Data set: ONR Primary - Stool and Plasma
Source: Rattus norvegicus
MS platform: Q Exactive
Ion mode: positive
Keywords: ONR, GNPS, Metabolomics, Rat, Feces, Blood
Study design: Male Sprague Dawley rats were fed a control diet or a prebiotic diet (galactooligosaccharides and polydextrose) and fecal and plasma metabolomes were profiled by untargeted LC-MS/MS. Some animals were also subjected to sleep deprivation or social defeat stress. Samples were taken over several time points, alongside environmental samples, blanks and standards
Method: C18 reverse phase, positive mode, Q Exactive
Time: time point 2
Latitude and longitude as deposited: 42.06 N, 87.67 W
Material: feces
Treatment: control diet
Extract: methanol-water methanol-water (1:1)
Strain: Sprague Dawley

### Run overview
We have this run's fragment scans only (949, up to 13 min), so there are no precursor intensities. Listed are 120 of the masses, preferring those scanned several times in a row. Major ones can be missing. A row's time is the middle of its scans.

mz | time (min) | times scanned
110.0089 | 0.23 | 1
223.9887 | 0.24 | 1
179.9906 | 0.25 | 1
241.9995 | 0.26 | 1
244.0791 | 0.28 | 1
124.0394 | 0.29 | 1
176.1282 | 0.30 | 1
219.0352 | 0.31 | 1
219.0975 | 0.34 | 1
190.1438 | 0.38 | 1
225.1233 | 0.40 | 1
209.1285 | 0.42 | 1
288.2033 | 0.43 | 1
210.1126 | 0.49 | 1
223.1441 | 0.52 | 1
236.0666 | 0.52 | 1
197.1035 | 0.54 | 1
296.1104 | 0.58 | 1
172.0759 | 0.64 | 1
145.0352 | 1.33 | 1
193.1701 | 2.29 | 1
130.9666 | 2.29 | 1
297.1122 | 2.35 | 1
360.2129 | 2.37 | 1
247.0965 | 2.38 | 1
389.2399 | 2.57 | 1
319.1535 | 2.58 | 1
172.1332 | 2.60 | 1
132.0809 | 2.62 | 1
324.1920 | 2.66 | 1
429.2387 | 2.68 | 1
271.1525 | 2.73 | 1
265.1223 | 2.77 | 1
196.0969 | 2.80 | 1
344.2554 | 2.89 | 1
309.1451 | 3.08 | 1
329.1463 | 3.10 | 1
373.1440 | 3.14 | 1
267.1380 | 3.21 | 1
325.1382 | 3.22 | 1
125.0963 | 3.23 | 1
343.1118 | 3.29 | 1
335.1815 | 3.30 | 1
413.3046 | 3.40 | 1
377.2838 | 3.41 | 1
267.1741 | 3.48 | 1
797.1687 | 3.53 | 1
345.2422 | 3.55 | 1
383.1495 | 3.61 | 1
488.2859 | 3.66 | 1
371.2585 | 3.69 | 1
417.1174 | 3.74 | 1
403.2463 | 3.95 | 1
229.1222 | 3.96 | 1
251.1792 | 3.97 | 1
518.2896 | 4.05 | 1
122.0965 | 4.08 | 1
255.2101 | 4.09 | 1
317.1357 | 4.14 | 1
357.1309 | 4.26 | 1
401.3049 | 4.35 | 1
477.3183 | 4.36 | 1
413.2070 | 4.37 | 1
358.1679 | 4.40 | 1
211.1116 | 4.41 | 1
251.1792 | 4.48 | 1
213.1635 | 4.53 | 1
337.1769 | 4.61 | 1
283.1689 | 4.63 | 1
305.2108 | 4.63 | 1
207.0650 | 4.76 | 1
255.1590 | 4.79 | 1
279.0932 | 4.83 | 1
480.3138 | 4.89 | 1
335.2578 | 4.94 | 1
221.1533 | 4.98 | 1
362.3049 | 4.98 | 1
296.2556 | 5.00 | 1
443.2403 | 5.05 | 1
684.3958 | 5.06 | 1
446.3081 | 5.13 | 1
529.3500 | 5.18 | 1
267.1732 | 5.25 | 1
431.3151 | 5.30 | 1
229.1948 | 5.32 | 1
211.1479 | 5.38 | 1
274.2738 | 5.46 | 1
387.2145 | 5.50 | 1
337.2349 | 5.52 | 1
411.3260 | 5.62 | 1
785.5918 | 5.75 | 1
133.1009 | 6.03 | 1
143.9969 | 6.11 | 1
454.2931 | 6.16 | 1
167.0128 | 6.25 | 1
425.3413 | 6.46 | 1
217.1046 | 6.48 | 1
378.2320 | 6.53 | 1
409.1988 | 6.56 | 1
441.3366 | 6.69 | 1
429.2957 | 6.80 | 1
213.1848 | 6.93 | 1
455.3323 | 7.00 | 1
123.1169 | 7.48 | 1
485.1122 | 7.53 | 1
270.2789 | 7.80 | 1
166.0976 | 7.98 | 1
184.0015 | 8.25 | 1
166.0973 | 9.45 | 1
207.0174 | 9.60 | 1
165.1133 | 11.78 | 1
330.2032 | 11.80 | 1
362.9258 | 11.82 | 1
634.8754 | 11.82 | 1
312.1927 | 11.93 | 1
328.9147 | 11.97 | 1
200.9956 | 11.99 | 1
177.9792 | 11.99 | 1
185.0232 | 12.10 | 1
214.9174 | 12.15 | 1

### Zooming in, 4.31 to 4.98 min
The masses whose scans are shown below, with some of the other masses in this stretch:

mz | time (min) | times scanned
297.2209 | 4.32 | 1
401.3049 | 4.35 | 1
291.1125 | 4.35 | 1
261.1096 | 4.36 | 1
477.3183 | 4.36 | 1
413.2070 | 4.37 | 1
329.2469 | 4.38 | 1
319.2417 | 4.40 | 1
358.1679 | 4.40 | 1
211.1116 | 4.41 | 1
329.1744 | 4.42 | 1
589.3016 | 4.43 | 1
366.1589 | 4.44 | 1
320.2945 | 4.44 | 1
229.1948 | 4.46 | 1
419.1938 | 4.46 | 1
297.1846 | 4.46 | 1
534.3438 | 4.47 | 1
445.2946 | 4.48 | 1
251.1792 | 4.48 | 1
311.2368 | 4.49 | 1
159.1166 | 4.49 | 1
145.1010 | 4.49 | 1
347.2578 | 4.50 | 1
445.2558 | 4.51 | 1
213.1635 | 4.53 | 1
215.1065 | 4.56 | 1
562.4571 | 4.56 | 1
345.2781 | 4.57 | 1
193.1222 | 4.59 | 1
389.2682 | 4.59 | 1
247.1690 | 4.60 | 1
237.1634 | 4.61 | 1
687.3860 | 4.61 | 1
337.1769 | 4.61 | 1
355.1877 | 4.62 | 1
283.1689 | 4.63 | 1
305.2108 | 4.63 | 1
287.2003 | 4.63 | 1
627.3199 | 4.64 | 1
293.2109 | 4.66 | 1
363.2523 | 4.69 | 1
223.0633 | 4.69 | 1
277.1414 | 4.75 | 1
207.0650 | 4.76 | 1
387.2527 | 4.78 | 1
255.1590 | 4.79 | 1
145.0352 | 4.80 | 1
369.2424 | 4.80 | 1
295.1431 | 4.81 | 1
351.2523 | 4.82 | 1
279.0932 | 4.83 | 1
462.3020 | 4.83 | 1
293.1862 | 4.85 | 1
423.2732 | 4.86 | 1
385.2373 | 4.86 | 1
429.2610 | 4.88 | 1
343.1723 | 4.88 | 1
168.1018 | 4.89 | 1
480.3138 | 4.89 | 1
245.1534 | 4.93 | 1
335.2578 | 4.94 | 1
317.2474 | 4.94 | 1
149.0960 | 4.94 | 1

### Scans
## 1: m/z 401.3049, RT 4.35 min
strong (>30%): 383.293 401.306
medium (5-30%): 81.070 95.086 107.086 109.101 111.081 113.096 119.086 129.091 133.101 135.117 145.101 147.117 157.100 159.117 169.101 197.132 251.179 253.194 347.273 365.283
Composition C26H41O3+; not identified further. Estimated probability 1.00. Likely class: Steroids and steroid derivatives.

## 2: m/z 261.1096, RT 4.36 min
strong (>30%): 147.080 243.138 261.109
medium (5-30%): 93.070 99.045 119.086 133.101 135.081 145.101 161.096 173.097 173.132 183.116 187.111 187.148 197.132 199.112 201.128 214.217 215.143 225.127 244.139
Likely formula C13H18O4 ([M+Na]+, ion C13H18NaO4+). This scan alone may not settle the call. Estimated probability 0.71.

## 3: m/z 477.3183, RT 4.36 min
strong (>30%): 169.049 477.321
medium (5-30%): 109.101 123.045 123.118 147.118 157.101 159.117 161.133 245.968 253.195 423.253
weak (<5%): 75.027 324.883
Fragments with one fitting formula: 161.133 C12H17+, 159.117 C12H15+, 147.118 C11H15+, 123.045 C7H7O2+, 109.101 C8H13+.

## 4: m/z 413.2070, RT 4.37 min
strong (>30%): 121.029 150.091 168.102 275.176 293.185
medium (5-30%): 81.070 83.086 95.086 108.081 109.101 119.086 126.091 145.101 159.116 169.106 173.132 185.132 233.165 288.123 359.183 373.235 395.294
Composition C23H29N2O5+; not identified further. Estimated probability 0.97.

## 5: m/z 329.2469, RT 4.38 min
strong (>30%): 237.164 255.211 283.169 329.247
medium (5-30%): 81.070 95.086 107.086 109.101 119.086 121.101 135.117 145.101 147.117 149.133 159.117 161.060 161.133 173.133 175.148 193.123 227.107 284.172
Best ion formula, uncertain: C22H33O2+. This spectrum alone may not be enough to confirm it. Estimated probability 0.56.

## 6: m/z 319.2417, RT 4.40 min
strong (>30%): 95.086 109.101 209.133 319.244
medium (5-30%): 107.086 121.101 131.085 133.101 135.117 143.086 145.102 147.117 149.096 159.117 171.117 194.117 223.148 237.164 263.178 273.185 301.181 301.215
Peaks explained: 209.133 C16H17+, 109.101 C8H13+, 95.086 C7H11+. Best ion formula, uncertain: C24H31+. Estimated probability 0.53.

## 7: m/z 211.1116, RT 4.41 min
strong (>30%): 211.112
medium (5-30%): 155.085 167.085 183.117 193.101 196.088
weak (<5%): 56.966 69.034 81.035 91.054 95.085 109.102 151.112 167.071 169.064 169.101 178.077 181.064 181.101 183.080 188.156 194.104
Precursor loses H2O to 193.101, CO to 183.117, CH2O to 181.101, C2H2O to 169.101. Likely formula C15H14O ([M+H]+, ion C15H15O+). Estimated probability 0.85.

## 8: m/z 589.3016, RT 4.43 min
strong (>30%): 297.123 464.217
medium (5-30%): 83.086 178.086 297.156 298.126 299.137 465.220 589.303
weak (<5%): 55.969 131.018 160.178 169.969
Peaks explained: 297.156 C13H21N4O4+, 297.123 C17H17N2O3+, 178.086 C10H12NO2+, 83.086 C6H11+. Likely formula C33H40N4O6 ([M+H]+, ion C33H41N4O6+).

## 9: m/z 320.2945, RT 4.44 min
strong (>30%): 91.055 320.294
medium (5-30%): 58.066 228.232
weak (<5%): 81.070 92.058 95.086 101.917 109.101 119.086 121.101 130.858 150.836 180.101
Likely formula C21H38NO ([M]+, ion C21H38NO+). Estimated probability 0.92. Likely class: Benzene and substituted derivatives.
Ranked candidates for C21H38NO [M]+:
- benzyl-(12-hydroxydodecyl)-dimethylazanium, C[N+](C)(CCCCCCCCCCCCO)Cc1ccccc1, p=0.49
- benzyl-(11-hydroxydodecyl)-dimethylazanium, CC(O)CCCCCCCCCC[N+](C)(C)Cc1ccccc1, p=0.08
- benzyl-(2-hydroxydodecyl)-dimethylazanium, CCCCCCCCCCC(O)C[N+](C)(C)Cc1ccccc1, p=0.05
- other, p=0.38

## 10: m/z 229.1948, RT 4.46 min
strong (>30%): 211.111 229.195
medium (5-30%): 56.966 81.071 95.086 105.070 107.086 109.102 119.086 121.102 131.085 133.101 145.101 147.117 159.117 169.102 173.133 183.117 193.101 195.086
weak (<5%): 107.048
Precursor loses C4H8 to 173.133. Assigned ions: 173.133 C13H17+, 159.117 C12H15+, 147.117 C11H15+, 119.086 C9H11+, 105.070 C8H9+, 95.086 C7H11+. Composition C17H25+; not identified further. Estimated probability 0.99.

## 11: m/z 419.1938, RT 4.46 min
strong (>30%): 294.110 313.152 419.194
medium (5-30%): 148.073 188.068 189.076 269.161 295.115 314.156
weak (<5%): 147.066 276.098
Likely formula C23H28N2O4 ([M+Na]+, ion C23H28N2NaO4+). This scan alone may not settle the call. Estimated probability 0.75.

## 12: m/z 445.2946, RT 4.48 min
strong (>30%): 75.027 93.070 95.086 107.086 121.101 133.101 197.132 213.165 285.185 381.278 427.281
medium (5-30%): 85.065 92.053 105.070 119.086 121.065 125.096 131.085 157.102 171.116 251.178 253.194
Fragments: 285.185 C19H25O2+, 213.165 C16H21+, 133.101 C10H13+, 121.101 C9H13+, 107.086 C8H11+, 95.086 C7H11+. Composition C27H41O5+; not identified further. Estimated probability 0.97. Likely class: Steroids and steroid derivatives.

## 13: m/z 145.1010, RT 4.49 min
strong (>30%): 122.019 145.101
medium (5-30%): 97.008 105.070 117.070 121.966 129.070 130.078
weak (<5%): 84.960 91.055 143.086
Precursor loses C2H4 to 117.070. Peaks explained: 129.070 C10H9+, 117.070 C9H9+, 105.070 C8H9+, 91.055 C7H7+. Composition C11H13+; not identified further.

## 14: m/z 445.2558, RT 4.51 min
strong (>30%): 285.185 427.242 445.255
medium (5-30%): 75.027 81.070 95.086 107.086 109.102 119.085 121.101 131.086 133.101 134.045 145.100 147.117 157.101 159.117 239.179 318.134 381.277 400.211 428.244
Peaks explained: 285.185 C19H25O2+, 133.101 C10H13+. Likely formula C24H38O6 ([M+Na]+, ion C24H38NaO6+). Estimated probability 0.77.

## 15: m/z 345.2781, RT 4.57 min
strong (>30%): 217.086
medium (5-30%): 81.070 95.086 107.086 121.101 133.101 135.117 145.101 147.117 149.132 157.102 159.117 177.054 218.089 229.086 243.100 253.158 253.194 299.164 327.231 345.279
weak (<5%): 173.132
Composition C23H37O2+; not identified further. Another ion of the same compound would help confirm this. Some main peaks are unassigned, so the spectrum may be mixed.

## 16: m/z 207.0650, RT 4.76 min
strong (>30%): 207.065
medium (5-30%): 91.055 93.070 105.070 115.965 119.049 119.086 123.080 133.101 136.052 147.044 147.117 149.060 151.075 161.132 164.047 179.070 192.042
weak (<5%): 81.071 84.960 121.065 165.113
Composition C11H11O4+; not identified further. Estimated probability 1.00.

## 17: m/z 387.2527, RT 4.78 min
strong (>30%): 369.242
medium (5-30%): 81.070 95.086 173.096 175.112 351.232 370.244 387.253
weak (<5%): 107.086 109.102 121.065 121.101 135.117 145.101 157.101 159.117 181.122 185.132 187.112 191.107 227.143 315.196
Assigned ions: 369.242 C24H33O3+, 173.096 C12H13O+. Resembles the [M+H-2H2O]+ spectrum of Muricholic acid (CC(CCC(=O)O)C1CCC2C3C(O)C(O)C4CC(O)CCC4(C)C3CCC12C, m/z 373.2737); the precursor differs by +O -H2. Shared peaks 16, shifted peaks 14. Ion formula C24H35O4+. The scaffold is a hypothesis.

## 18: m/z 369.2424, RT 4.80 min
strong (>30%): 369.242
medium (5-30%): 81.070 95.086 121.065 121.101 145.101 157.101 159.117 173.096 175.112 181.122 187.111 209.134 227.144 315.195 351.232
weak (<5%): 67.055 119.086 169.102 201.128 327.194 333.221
Composition C24H33O3+; not identified further. Estimated probability 1.00. Likely class: Steroids and steroid derivatives.

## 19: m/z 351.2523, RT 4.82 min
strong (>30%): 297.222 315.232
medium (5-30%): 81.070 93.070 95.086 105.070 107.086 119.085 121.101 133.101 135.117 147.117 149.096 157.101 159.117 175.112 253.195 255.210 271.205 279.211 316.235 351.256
Composition C21H35O4+; not identified further. Estimated probability 1.00. Likely class: Steroids and steroid derivatives.

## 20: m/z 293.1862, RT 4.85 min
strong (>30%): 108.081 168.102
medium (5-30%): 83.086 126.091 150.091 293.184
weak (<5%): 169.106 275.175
Assigned ions: 168.102 C9H14NO2+, 150.091 C9H12NO+, 126.091 C7H12NO+, 108.081 C7H10N+. Composition C16H25N2O3+; not identified further. Estimated probability 0.98.

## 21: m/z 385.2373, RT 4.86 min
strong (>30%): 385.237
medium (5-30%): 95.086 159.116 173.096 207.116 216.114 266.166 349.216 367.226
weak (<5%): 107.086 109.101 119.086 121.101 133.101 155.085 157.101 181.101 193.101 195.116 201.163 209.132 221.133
Composition C24H33O4+; not identified further. Estimated probability 1.00. Likely class: Steroids and steroid derivatives.

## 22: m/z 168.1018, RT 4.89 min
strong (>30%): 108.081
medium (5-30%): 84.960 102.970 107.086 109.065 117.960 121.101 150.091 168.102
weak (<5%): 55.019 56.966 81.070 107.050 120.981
Composition C9H14NO2+; not identified further. Estimated probability 1.00.

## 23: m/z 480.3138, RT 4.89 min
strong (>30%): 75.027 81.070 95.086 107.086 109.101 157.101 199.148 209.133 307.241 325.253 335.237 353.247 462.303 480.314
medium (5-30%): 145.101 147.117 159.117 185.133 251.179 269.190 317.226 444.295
Fragments: 335.237 C24H31O+, 75.027 C3H7S+. Likely formula C27H45NO4S ([M+H]+, ion C27H46NO4S+). Estimated probability 0.95. Likely class: Steroids and steroid derivatives.
Ranked candidates for C27H45NO4S [M+H]+:
- CSCCNC(=O)C=CC(C)C1CCC2C3C(O)C(O)C4CC(O)CCC4(C)C3CCC12C (in silico), p=0.11
- CSCCNC(=O)CC=C(C)C1CCC2C3C(O)CC4CC(O)CCC4(C)C3CC(O)C12C (in silico), p=0.04
- other, p=0.85

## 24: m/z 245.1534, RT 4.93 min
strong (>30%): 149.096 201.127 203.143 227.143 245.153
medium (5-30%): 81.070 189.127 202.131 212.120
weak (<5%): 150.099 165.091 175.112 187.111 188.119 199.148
Assigned product ions: 227.143 C16H19O+, 201.127 C14H17O+, 149.096 C10H13O+. Composition C16H21O2+; not identified further. Estimated probability 1.00. Likely class: Benzopyrans.

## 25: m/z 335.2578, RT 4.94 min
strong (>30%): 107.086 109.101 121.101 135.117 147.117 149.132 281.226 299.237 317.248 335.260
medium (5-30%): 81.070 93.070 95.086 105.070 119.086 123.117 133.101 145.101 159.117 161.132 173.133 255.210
Fragment formulas: 299.237 C21H31O+, 281.226 C21H29+. Tentative: 11-Keto-pregnanediol (C21H34O3, [M+H]+), CC(O)C1CCC2C3CCC4CC(O)CCC4(C)C3C(=O)CC12C, or a close isomer. Compound class: Steroids and steroid derivatives.

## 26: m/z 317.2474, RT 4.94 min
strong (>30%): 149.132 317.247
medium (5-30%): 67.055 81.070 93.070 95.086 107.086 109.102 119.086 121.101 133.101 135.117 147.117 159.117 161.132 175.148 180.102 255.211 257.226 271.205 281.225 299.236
Comes out with scan 25, and together they fit one molecule, C21H34O3, as [M+H]+ there and [M+H-H2O]+ here. The ion is then C21H33O2+.

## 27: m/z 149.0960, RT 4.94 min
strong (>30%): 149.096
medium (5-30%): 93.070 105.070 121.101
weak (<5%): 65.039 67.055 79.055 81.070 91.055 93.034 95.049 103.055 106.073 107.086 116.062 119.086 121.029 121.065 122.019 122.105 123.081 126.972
Composition C10H13O+; not identified further. Estimated probability 1.00.

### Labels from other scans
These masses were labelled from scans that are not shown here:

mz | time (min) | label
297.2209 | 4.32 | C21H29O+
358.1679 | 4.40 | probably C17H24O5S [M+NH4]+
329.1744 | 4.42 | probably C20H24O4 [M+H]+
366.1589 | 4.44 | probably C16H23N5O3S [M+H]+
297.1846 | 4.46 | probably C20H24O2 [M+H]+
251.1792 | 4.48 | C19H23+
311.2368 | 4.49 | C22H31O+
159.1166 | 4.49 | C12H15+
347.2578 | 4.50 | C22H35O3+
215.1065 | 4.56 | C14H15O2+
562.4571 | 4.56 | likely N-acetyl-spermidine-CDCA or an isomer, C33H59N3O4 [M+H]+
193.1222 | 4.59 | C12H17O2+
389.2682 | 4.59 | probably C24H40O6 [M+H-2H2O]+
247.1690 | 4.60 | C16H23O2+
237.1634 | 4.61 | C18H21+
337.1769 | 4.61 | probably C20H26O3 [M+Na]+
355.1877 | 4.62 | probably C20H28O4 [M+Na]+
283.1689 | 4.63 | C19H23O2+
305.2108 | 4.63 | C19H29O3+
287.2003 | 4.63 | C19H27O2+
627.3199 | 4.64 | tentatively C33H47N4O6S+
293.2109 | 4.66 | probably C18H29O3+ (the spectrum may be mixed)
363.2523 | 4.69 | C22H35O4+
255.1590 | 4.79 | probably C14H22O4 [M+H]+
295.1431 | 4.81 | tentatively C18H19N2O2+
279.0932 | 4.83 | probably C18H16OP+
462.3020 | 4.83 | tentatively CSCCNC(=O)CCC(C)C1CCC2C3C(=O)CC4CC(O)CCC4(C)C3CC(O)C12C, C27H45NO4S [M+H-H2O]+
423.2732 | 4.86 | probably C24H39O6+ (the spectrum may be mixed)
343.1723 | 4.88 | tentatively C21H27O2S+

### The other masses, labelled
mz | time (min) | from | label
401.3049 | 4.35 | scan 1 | C26H41O3+
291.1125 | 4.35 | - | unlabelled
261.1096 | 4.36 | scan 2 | probably C13H18O4 [M+Na]+
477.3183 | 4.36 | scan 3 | unlabelled
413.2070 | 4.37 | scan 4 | C23H29N2O5+
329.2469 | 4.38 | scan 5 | tentatively C22H33O2+
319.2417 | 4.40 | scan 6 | tentatively C24H31+
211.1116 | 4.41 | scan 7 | probably C15H14O [M+H]+
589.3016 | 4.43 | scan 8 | probably C33H40N4O6 [M+H]+
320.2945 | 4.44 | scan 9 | probably C21H38NO [M]+
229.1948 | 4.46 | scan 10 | C17H25+
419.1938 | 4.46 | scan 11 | probably C23H28N2O4 [M+Na]+
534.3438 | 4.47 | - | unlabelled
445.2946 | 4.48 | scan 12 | C27H41O5+
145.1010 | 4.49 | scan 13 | probably C11H13+
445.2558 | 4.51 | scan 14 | probably C24H38O6 [M+Na]+
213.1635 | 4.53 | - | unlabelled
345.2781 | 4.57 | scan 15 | probably C23H37O2+ (the spectrum may be mixed)
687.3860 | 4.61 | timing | probably [2M+Na]+ of the molecule that gives 355.1877 (C20H28O4)
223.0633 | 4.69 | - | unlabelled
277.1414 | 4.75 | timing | probably [M+Na]+ of the molecule that gives 255.1590 (C14H22O4)
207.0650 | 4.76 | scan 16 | C11H11O4+
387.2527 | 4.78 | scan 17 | C24H35O4+
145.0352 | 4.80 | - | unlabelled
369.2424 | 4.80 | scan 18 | C24H33O3+
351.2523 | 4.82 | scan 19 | C21H35O4+
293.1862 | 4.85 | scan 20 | C16H25N2O3+
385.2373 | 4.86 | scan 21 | C24H33O4+
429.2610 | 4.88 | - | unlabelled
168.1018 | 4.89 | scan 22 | C9H14NO2+
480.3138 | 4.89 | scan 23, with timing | probably [M+H]+ of the molecule that gives 462.3020 (C27H45NO4S)
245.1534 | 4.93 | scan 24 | C16H21O2+
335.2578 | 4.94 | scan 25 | tentatively 11-Keto-pregnanediol or an isomer, C21H34O3 [M+H]+
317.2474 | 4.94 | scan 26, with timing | probably [M+H-H2O]+ of the molecule that gives 335.2578 (tentatively 11-Keto-pregnanediol or an isomer)
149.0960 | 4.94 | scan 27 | C10H13O+

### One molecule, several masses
- At 4.62 min, 2 masses probably come from one molecule, C20H28O4: 355.1877 [M+Na]+ and 687.3860 [2M+Na]+.
- At 4.79 min, 2 masses probably come from one molecule, C14H22O4: 255.1590 [M+H]+ and 277.1414 [M+Na]+.
- At 4.83 min, 2 masses probably come from one molecule, tentatively CSCCNC(=O)CCC(C)C1CCC2C3C(=O)CC4CC(O)CCC4(C)C3CC(O)C12C (C27H45NO4S): 462.3020 [M+H-H2O]+ and 480.3138 [M+H]+.
- At 4.94 min, 2 masses probably come from one molecule, tentatively 11-Keto-pregnanediol or an isomer (C21H34O3): 335.2578 [M+H]+ and 317.2474 [M+H-H2O]+.